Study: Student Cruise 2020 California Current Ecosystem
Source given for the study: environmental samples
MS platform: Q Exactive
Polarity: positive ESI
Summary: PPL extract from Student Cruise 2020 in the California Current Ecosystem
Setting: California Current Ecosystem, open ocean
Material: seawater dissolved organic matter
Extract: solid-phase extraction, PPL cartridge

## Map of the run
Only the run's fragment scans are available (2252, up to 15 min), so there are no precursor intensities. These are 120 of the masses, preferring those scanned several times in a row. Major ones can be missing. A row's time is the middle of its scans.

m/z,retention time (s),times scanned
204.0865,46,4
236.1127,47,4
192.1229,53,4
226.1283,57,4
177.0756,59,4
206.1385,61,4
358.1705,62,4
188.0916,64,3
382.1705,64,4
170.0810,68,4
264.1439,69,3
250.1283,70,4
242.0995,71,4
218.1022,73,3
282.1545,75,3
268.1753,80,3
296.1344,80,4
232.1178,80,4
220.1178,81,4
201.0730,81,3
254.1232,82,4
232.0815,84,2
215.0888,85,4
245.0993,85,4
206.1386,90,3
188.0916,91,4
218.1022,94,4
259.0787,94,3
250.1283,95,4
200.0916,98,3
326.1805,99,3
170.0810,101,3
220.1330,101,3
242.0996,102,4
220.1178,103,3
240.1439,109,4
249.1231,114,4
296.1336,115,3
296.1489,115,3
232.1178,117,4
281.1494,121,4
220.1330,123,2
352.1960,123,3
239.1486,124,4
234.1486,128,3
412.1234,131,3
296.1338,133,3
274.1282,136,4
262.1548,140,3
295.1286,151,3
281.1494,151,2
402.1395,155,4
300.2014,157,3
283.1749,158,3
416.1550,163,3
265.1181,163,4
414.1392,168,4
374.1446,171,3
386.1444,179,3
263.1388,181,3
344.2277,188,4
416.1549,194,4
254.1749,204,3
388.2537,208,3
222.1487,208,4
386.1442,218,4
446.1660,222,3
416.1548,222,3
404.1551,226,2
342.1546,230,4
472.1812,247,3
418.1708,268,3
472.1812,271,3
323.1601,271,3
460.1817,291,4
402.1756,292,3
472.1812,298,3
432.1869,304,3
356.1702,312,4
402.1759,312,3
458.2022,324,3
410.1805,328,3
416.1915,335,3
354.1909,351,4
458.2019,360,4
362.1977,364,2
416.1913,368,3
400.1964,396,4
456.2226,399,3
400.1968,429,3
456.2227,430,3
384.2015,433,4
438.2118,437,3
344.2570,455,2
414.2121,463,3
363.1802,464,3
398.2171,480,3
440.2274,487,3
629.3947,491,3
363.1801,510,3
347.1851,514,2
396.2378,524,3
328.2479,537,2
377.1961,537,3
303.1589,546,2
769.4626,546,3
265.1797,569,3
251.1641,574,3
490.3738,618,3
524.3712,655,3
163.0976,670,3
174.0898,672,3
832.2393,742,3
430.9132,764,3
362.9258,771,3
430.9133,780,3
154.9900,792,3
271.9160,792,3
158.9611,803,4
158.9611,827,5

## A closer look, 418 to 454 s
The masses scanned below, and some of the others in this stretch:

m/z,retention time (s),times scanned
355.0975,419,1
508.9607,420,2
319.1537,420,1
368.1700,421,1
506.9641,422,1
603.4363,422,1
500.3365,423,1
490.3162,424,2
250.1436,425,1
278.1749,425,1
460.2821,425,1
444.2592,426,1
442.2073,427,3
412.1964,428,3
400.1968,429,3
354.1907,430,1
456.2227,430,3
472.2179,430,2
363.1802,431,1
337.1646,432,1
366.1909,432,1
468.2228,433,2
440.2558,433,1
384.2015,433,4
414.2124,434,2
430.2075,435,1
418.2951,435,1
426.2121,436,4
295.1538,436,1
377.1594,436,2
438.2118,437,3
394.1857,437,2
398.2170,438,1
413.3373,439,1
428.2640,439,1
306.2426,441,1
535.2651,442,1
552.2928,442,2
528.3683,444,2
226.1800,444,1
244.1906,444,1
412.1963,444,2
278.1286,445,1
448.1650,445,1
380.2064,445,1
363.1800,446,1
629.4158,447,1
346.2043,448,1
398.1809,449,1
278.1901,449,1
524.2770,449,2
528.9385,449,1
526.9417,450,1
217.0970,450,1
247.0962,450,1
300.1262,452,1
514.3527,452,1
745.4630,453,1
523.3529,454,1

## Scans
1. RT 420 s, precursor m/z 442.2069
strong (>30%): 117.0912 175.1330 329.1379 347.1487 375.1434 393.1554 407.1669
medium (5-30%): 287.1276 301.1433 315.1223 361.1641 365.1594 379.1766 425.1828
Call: Likely formula C21H28O9 ([M+NH4]+, ion C21H32NO9+). Confidence 0.91.
Assigned peaks:
  m/z 117.0912 C6H13O2+
  m/z 175.1330 C9H19O3+
  m/z 301.1433 C18H21O4+
  m/z 365.1594 C19H25O7+
  m/z 379.1766 C20H27O7+
  m/z 393.1554 C20H25O8+
  m/z 425.1828 C21H29O9+

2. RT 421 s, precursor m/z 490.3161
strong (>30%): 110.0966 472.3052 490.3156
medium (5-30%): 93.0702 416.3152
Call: The ion is C28H44NO6+. Confidence 1.00.
Ranked candidates for C28H43NO6 [M+H]+:
  Borrelidin, CC1CC(C)CC(C)C(O)C(C#N)=CC=CCC(C2CCCC2C(=O)O)OC(=O)CC(O)C(C)C1 (0.14)
  not listed (0.86)
Assigned peaks:
  m/z 93.0702 C7H9+
  m/z 110.0966 C7H12N+
  m/z 490.3156 C28H44NO6+ precursor

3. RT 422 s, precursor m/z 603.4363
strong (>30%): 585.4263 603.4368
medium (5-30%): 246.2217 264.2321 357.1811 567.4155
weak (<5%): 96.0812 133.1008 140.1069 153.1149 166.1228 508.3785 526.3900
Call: The ion is C35H59N2O6+. Confidence 0.98.
Assigned peaks:
  m/z 96.0812 C6H10N+
  m/z 133.1008 C10H13+
  m/z 140.1069 C8H14NO+
  m/z 166.1228 C10H16NO+
  m/z 246.2217 C17H28N+
  m/z 264.2321 C17H30NO+
  m/z 508.3785 C33H50NO3+
  m/z 526.3900 C33H52NO4+
  m/z 567.4155 C35H55N2O4+
  m/z 585.4263 C35H57N2O5+
  m/z 603.4368 C35H59N2O6+ precursor

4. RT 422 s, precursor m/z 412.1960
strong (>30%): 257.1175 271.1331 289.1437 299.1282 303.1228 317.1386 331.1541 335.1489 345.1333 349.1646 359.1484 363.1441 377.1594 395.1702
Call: Likely formula C20H26O8 ([M+NH4]+, ion C20H30NO8+). Confidence 0.99.
Assigned peaks:
  m/z 271.1331 C17H19O3+
  m/z 289.1437 C17H21O4+
  m/z 299.1282 C18H19O4+
  m/z 303.1228 C17H19O5+
  m/z 317.1386 C18H21O5+
  m/z 331.1541 C19H23O5+
  m/z 335.1489 C18H23O6+
  m/z 345.1333 C19H21O6+
  m/z 349.1646 C19H25O6+
  m/z 363.1441 C19H23O7+
  m/z 377.1594 C20H25O7+
  m/z 395.1702 C20H27O8+

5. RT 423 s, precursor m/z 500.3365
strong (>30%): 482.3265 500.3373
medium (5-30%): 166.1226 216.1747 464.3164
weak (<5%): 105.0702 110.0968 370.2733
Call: The ion is C30H46NO5+. Confidence 1.00.
Assigned peaks:
  m/z 105.0702 C8H9+
  m/z 110.0968 C7H12N+
  m/z 166.1226 C10H16NO+
  m/z 216.1747 C15H22N+
  m/z 464.3164 C30H42NO3+
  m/z 482.3265 C30H44NO4+
  m/z 500.3373 C30H46NO5+ precursor

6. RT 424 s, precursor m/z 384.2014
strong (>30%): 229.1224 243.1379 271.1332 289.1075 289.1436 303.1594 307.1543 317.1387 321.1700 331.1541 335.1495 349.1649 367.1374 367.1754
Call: Likely formula C19H26O7 ([M+NH4]+, ion C19H30NO7+). Confidence 1.00.
Assigned peaks:
  m/z 243.1379 C16H19O2+
  m/z 271.1332 C17H19O3+
  m/z 289.1075 C16H17O5+
  m/z 289.1436 C17H21O4+
  m/z 303.1594 C18H23O4+
  m/z 307.1543 C17H23O5+
  m/z 317.1387 C18H21O5+
  m/z 321.1700 C18H25O5+
  m/z 331.1541 C19H23O5+
  m/z 335.1495 C18H23O6+
  m/z 349.1649 C19H25O6+
  m/z 367.1754 C19H27O7+

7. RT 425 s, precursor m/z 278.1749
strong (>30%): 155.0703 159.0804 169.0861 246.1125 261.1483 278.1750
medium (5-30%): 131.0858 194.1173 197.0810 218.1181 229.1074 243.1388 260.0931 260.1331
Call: The ion is C16H24NO3+. Confidence 0.99.
Assigned peaks:
  m/z 131.0858 C10H11+
  m/z 155.0703 C8H11O3+
  m/z 159.0804 C11H11O+
  m/z 169.0861 C9H13O3+
  m/z 194.1173 C11H16NO2+
  m/z 218.1181 C13H16NO2+
  m/z 243.1388 C16H19O2+
  m/z 261.1483 C16H21O3+
  m/z 278.1750 C16H24NO3+ precursor

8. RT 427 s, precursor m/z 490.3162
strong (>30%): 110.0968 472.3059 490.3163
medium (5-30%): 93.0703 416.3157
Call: The ion is C28H44NO6+. Confidence 1.00.
Assigned peaks:
  m/z 93.0703 C7H9+
  m/z 110.0968 C7H12N+
  m/z 472.3059 C28H42NO5+
  m/z 490.3163 C28H44NO6+ precursor

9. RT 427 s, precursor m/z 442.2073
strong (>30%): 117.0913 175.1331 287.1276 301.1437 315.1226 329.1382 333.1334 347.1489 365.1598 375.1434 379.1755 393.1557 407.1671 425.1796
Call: Likely formula C21H28O9 ([M+NH4]+, ion C21H32NO9+). Confidence 0.96.
Assigned peaks:
  m/z 117.0913 C6H13O2+
  m/z 175.1331 C9H19O3+
  m/z 301.1437 C18H21O4+
  m/z 315.1226 C18H19O5+
  m/z 329.1382 C19H21O5+
  m/z 333.1334 C18H21O6+
  m/z 347.1489 C19H23O6+
  m/z 365.1598 C19H25O7+
  m/z 379.1755 C20H27O7+
  m/z 393.1557 C20H25O8+

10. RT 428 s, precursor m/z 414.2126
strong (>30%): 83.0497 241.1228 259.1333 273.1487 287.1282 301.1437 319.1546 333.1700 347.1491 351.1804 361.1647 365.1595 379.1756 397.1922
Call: Likely formula C20H28O8 ([M+NH4]+, ion C20H32NO8+). Confidence 0.98.
Assigned peaks:
  m/z 83.0497 C5H7O+
  m/z 273.1487 C17H21O3+
  m/z 287.1282 C17H19O4+
  m/z 301.1437 C18H21O4+
  m/z 319.1546 C18H23O5+
  m/z 333.1700 C19H25O5+
  m/z 347.1491 C19H23O6+
  m/z 351.1804 C19H27O6+
  m/z 361.1647 C20H25O6+
  m/z 365.1595 C19H25O7+
  m/z 379.1756 C20H27O7+

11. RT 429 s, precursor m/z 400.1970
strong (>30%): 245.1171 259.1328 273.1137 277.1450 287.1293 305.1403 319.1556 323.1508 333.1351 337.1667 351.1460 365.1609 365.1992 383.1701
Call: Likely formula C19H26O8 ([M+NH4]+, ion C19H30NO8+). Confidence 0.96.
Assigned peaks:
  m/z 259.1328 C16H19O3+
  m/z 273.1137 C16H17O4+
  m/z 277.1450 C16H21O4+
  m/z 287.1293 C17H19O4+
  m/z 319.1556 C18H23O5+
  m/z 323.1508 C17H23O6+
  m/z 333.1351 C18H21O6+
  m/z 365.1609 C19H25O7+
  m/z 383.1701 C19H27O8+

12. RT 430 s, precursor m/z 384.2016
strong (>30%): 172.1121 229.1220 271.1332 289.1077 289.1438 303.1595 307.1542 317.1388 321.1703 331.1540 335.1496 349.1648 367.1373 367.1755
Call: The ion is C19H30NO7+. Confidence 1.00.
Assigned peaks:
  m/z 172.1121 C12H14N+
  m/z 271.1332 C17H19O3+
  m/z 289.1077 C16H17O5+
  m/z 289.1438 C17H21O4+
  m/z 303.1595 C18H23O4+
  m/z 307.1542 C17H23O5+
  m/z 317.1388 C18H21O5+
  m/z 321.1703 C18H25O5+
  m/z 331.1540 C19H23O5+
  m/z 335.1496 C18H23O6+
  m/z 349.1648 C19H25O6+
  m/z 367.1755 C19H27O7+

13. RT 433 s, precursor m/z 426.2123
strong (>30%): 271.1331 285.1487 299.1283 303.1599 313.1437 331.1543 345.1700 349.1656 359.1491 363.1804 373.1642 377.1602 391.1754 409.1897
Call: Likely formula C21H28O8 ([M+NH4]+, ion C21H32NO8+). Confidence 0.97.
Assigned peaks:
  m/z 285.1487 C18H21O3+
  m/z 299.1283 C18H19O4+
  m/z 303.1599 C18H23O4+
  m/z 313.1437 C19H21O4+
  m/z 331.1543 C19H23O5+
  m/z 345.1700 C20H25O5+
  m/z 349.1656 C19H25O6+
  m/z 359.1491 C20H23O6+
  m/z 363.1804 C20H27O6+
  m/z 377.1602 C20H25O7+
  m/z 391.1754 C21H27O7+

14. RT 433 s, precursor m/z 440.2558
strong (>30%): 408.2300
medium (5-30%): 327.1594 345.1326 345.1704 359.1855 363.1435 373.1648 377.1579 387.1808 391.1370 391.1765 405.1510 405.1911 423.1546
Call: Mass differences fit CH4O to 408.2300.

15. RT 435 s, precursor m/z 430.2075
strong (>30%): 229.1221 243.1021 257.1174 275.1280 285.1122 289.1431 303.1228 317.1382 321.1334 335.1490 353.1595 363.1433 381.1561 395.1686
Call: Likely formula C20H28O9 ([M+NH4]+, ion C20H32NO9+). Confidence 0.96.
Assigned peaks:
  m/z 229.1221 C15H17O2+
  m/z 285.1122 C17H17O4+
  m/z 303.1228 C17H19O5+
  m/z 321.1334 C17H21O6+
  m/z 335.1490 C18H23O6+
  m/z 353.1595 C18H25O7+
  m/z 381.1561 C19H25O8+

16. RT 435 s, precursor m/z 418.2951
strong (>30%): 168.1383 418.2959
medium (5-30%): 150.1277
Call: Best ion formula, uncertain: C25H40NO4+. Confidence 0.72.
Assigned peaks:
  m/z 150.1277 C10H16N+
  m/z 168.1383 C10H18NO+
  m/z 418.2959 C25H40NO4+ precursor

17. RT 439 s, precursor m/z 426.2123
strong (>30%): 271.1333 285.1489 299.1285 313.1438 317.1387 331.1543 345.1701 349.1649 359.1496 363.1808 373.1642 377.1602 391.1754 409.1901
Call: Likely formula C21H28O8 ([M+NH4]+, ion C21H32NO8+). Confidence 0.98.
Assigned peaks:
  m/z 285.1489 C18H21O3+
  m/z 299.1285 C18H19O4+
  m/z 313.1438 C19H21O4+
  m/z 317.1387 C18H21O5+
  m/z 331.1543 C19H23O5+
  m/z 345.1701 C20H25O5+
  m/z 349.1649 C19H25O6+
  m/z 359.1496 C20H23O6+
  m/z 363.1808 C20H27O6+
  m/z 377.1602 C20H25O7+
  m/z 391.1754 C21H27O7+

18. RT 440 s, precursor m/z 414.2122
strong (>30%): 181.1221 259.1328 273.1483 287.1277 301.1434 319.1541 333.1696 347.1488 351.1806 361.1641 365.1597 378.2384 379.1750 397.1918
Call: The ion is C20H32NO8+. Confidence 1.00.
Assigned peaks:
  m/z 181.1221 C11H17O2+
  m/z 273.1483 C17H21O3+
  m/z 287.1277 C17H19O4+
  m/z 301.1434 C18H21O4+
  m/z 319.1541 C18H23O5+
  m/z 333.1696 C19H25O5+
  m/z 347.1488 C19H23O6+
  m/z 351.1806 C19H27O6+
  m/z 365.1597 C19H25O7+
  m/z 379.1750 C20H27O7+

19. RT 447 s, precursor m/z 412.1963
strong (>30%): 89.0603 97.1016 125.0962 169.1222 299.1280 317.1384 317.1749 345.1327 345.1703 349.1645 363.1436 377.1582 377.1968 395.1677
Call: Likely formula C20H26O8 ([M+NH4]+, ion C20H30NO8+). Confidence 0.98.
Assigned peaks:
  m/z 89.0603 C4H9O2+
  m/z 97.1016 C7H13+
  m/z 125.0962 C8H13O+
  m/z 169.1222 C10H17O2+
  m/z 299.1280 C18H19O4+
  m/z 317.1384 C18H21O5+
  m/z 317.1749 C19H25O4+
  m/z 349.1645 C19H25O6+

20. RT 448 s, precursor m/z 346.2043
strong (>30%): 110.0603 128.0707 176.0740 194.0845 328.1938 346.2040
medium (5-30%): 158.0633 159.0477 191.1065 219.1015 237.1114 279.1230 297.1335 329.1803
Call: Ranked ion formulas (unconfirmed): C17H32NO4S+ 0.49. Mass differences fit H2O to 328.1938. Low-mass fragments fit 128.0707 C6H10NO2+, 110.0603 C6H8NO+.

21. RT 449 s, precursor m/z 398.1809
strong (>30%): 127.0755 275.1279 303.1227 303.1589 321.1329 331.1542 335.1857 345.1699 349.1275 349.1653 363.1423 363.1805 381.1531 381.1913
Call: Likely formula C19H24O8 ([M+NH4]+, ion C19H28NO8+).

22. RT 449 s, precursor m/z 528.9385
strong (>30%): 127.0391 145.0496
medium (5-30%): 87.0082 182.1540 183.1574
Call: Low-mass fragments fit 127.0391 C6H7O3+, 87.0082 C3H3O3+.

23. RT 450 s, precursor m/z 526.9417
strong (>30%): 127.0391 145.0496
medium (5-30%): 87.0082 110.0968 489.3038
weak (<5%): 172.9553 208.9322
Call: Low-mass fragments fit 127.0391 C6H7O3+, 110.0968 C7H12N+, 87.0082 C3H3O3+.

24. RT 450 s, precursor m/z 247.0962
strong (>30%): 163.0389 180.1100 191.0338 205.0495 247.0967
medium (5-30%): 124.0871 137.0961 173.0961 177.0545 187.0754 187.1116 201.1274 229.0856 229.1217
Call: The ion is C14H15O4+. Confidence 1.00.
Assigned peaks:
  m/z 163.0389 C9H7O3+
  m/z 173.0961 C12H13O+
  m/z 177.0545 C10H9O3+
  m/z 187.0754 C12H11O2+
  m/z 191.0338 C10H7O4+
  m/z 205.0495 C11H9O4+
  m/z 229.0856 C14H13O3+
  m/z 247.0967 C14H15O4+ precursor

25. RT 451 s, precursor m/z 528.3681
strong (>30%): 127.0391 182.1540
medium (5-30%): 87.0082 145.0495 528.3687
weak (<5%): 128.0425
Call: The ion is best explained as C32H50NO5+.
Assigned peaks:
  m/z 87.0082 C3H3O3+
  m/z 127.0391 C6H7O3+
  m/z 145.0495 C6H9O4+
  m/z 182.1540 C11H20NO+
  m/z 528.3687 C32H50NO5+ precursor

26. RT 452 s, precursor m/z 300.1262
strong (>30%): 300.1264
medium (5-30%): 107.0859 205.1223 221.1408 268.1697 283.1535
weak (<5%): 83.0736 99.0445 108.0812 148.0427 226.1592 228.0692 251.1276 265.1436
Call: Low-mass fragments fit 108.0812 C7H10N+, 107.0859 C8H11+, 99.0445 C5H7O2+.

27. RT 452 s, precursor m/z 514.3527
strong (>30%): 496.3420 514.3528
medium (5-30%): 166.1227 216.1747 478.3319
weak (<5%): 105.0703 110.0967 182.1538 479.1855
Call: The ion is C31H48NO5+. Confidence 0.97.
Assigned peaks:
  m/z 105.0703 C8H9+
  m/z 110.0967 C7H12N+
  m/z 166.1227 C10H16NO+
  m/z 182.1538 C11H20NO+
  m/z 216.1747 C15H22N+
  m/z 478.3319 C31H44NO3+
  m/z 496.3420 C31H46NO4+
  m/z 514.3528 C31H48NO5+ precursor

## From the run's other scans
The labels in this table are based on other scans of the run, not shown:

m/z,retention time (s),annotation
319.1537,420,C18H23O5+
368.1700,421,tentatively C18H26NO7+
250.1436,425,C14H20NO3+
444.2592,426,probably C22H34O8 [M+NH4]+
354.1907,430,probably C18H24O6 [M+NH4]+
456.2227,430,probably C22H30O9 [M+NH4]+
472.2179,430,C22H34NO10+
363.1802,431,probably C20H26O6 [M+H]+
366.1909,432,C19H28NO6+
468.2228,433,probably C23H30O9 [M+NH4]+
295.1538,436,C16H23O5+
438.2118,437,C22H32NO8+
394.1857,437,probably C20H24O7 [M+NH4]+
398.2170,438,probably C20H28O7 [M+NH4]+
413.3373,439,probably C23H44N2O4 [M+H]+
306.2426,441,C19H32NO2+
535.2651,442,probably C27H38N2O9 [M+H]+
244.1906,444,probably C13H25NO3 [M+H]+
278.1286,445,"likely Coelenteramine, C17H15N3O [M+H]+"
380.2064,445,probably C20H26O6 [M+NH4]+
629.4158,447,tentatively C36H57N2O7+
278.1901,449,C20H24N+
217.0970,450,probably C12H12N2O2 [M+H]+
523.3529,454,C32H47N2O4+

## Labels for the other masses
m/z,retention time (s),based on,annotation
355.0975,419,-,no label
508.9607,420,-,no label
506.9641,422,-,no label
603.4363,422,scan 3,C35H59N2O6+
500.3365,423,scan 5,C30H46NO5+
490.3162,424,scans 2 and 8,C28H44NO6+
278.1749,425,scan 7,C16H24NO3+
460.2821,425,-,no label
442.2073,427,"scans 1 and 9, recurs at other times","probably C21H28O9 [M+NH4]+ (perhaps background, or a peak's tail)"
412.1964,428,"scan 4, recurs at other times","probably C20H26O8 [M+NH4]+ (perhaps background, or a peak's tail)"
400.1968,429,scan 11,probably C19H26O8 [M+NH4]+
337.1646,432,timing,probably [M+H]+ of the molecule that gives 354.1907 (C18H24O6)
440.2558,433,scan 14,no label
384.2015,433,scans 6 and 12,probably C19H26O7 [M+NH4]+
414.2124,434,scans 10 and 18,probably C20H28O8 [M+NH4]+
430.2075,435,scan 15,probably C20H28O9 [M+NH4]+
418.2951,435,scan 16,tentatively C25H40NO4+
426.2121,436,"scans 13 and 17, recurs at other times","probably C21H28O8 [M+NH4]+ (perhaps background, or a peak's tail)"
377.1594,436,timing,probably [M+H]+ of the molecule that gives 394.1857 (C20H24O7)
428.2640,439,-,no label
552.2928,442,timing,probably [M+NH4]+ of the molecule that gives 535.2651 (C27H38N2O9)
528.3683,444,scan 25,C32H50NO5+
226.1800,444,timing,probably [M+H-H2O]+ of the molecule that gives 244.1906 (C13H25NO3)
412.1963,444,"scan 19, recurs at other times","probably C20H26O8 [M+NH4]+ (perhaps background, or a peak's tail)"
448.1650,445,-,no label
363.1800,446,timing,probably [M+H]+ of the molecule that gives 380.2064 (C20H26O6)
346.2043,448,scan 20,no label
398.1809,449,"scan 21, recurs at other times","probably C19H24O8 [M+NH4]+ (perhaps background, or a peak's tail)"
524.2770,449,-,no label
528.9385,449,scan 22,no label
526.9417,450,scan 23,no label
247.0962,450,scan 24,C14H15O4+
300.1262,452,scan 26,no label
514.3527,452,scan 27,C31H48NO5+
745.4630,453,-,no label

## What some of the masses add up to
- At 430 s, 2 masses probably come from one molecule, C18H24O6: 354.1907 [M+NH4]+ and 337.1646 [M+H]+.
- At 437 s, 2 masses probably come from one molecule, C20H24O7: 394.1857 [M+NH4]+ and 377.1594 [M+H]+.
- At 442 s, 2 masses probably come from one molecule, C27H38N2O9: 535.2651 [M+H]+ and 552.2928 [M+NH4]+.
- At 444 s, 2 masses probably come from one molecule, C13H25NO3: 244.1906 [M+H]+ and 226.1800 [M+H-H2O]+.
- At 445 s, 2 masses probably come from one molecule, C20H26O6: 380.2064 [M+NH4]+ and 363.1800 [M+H]+.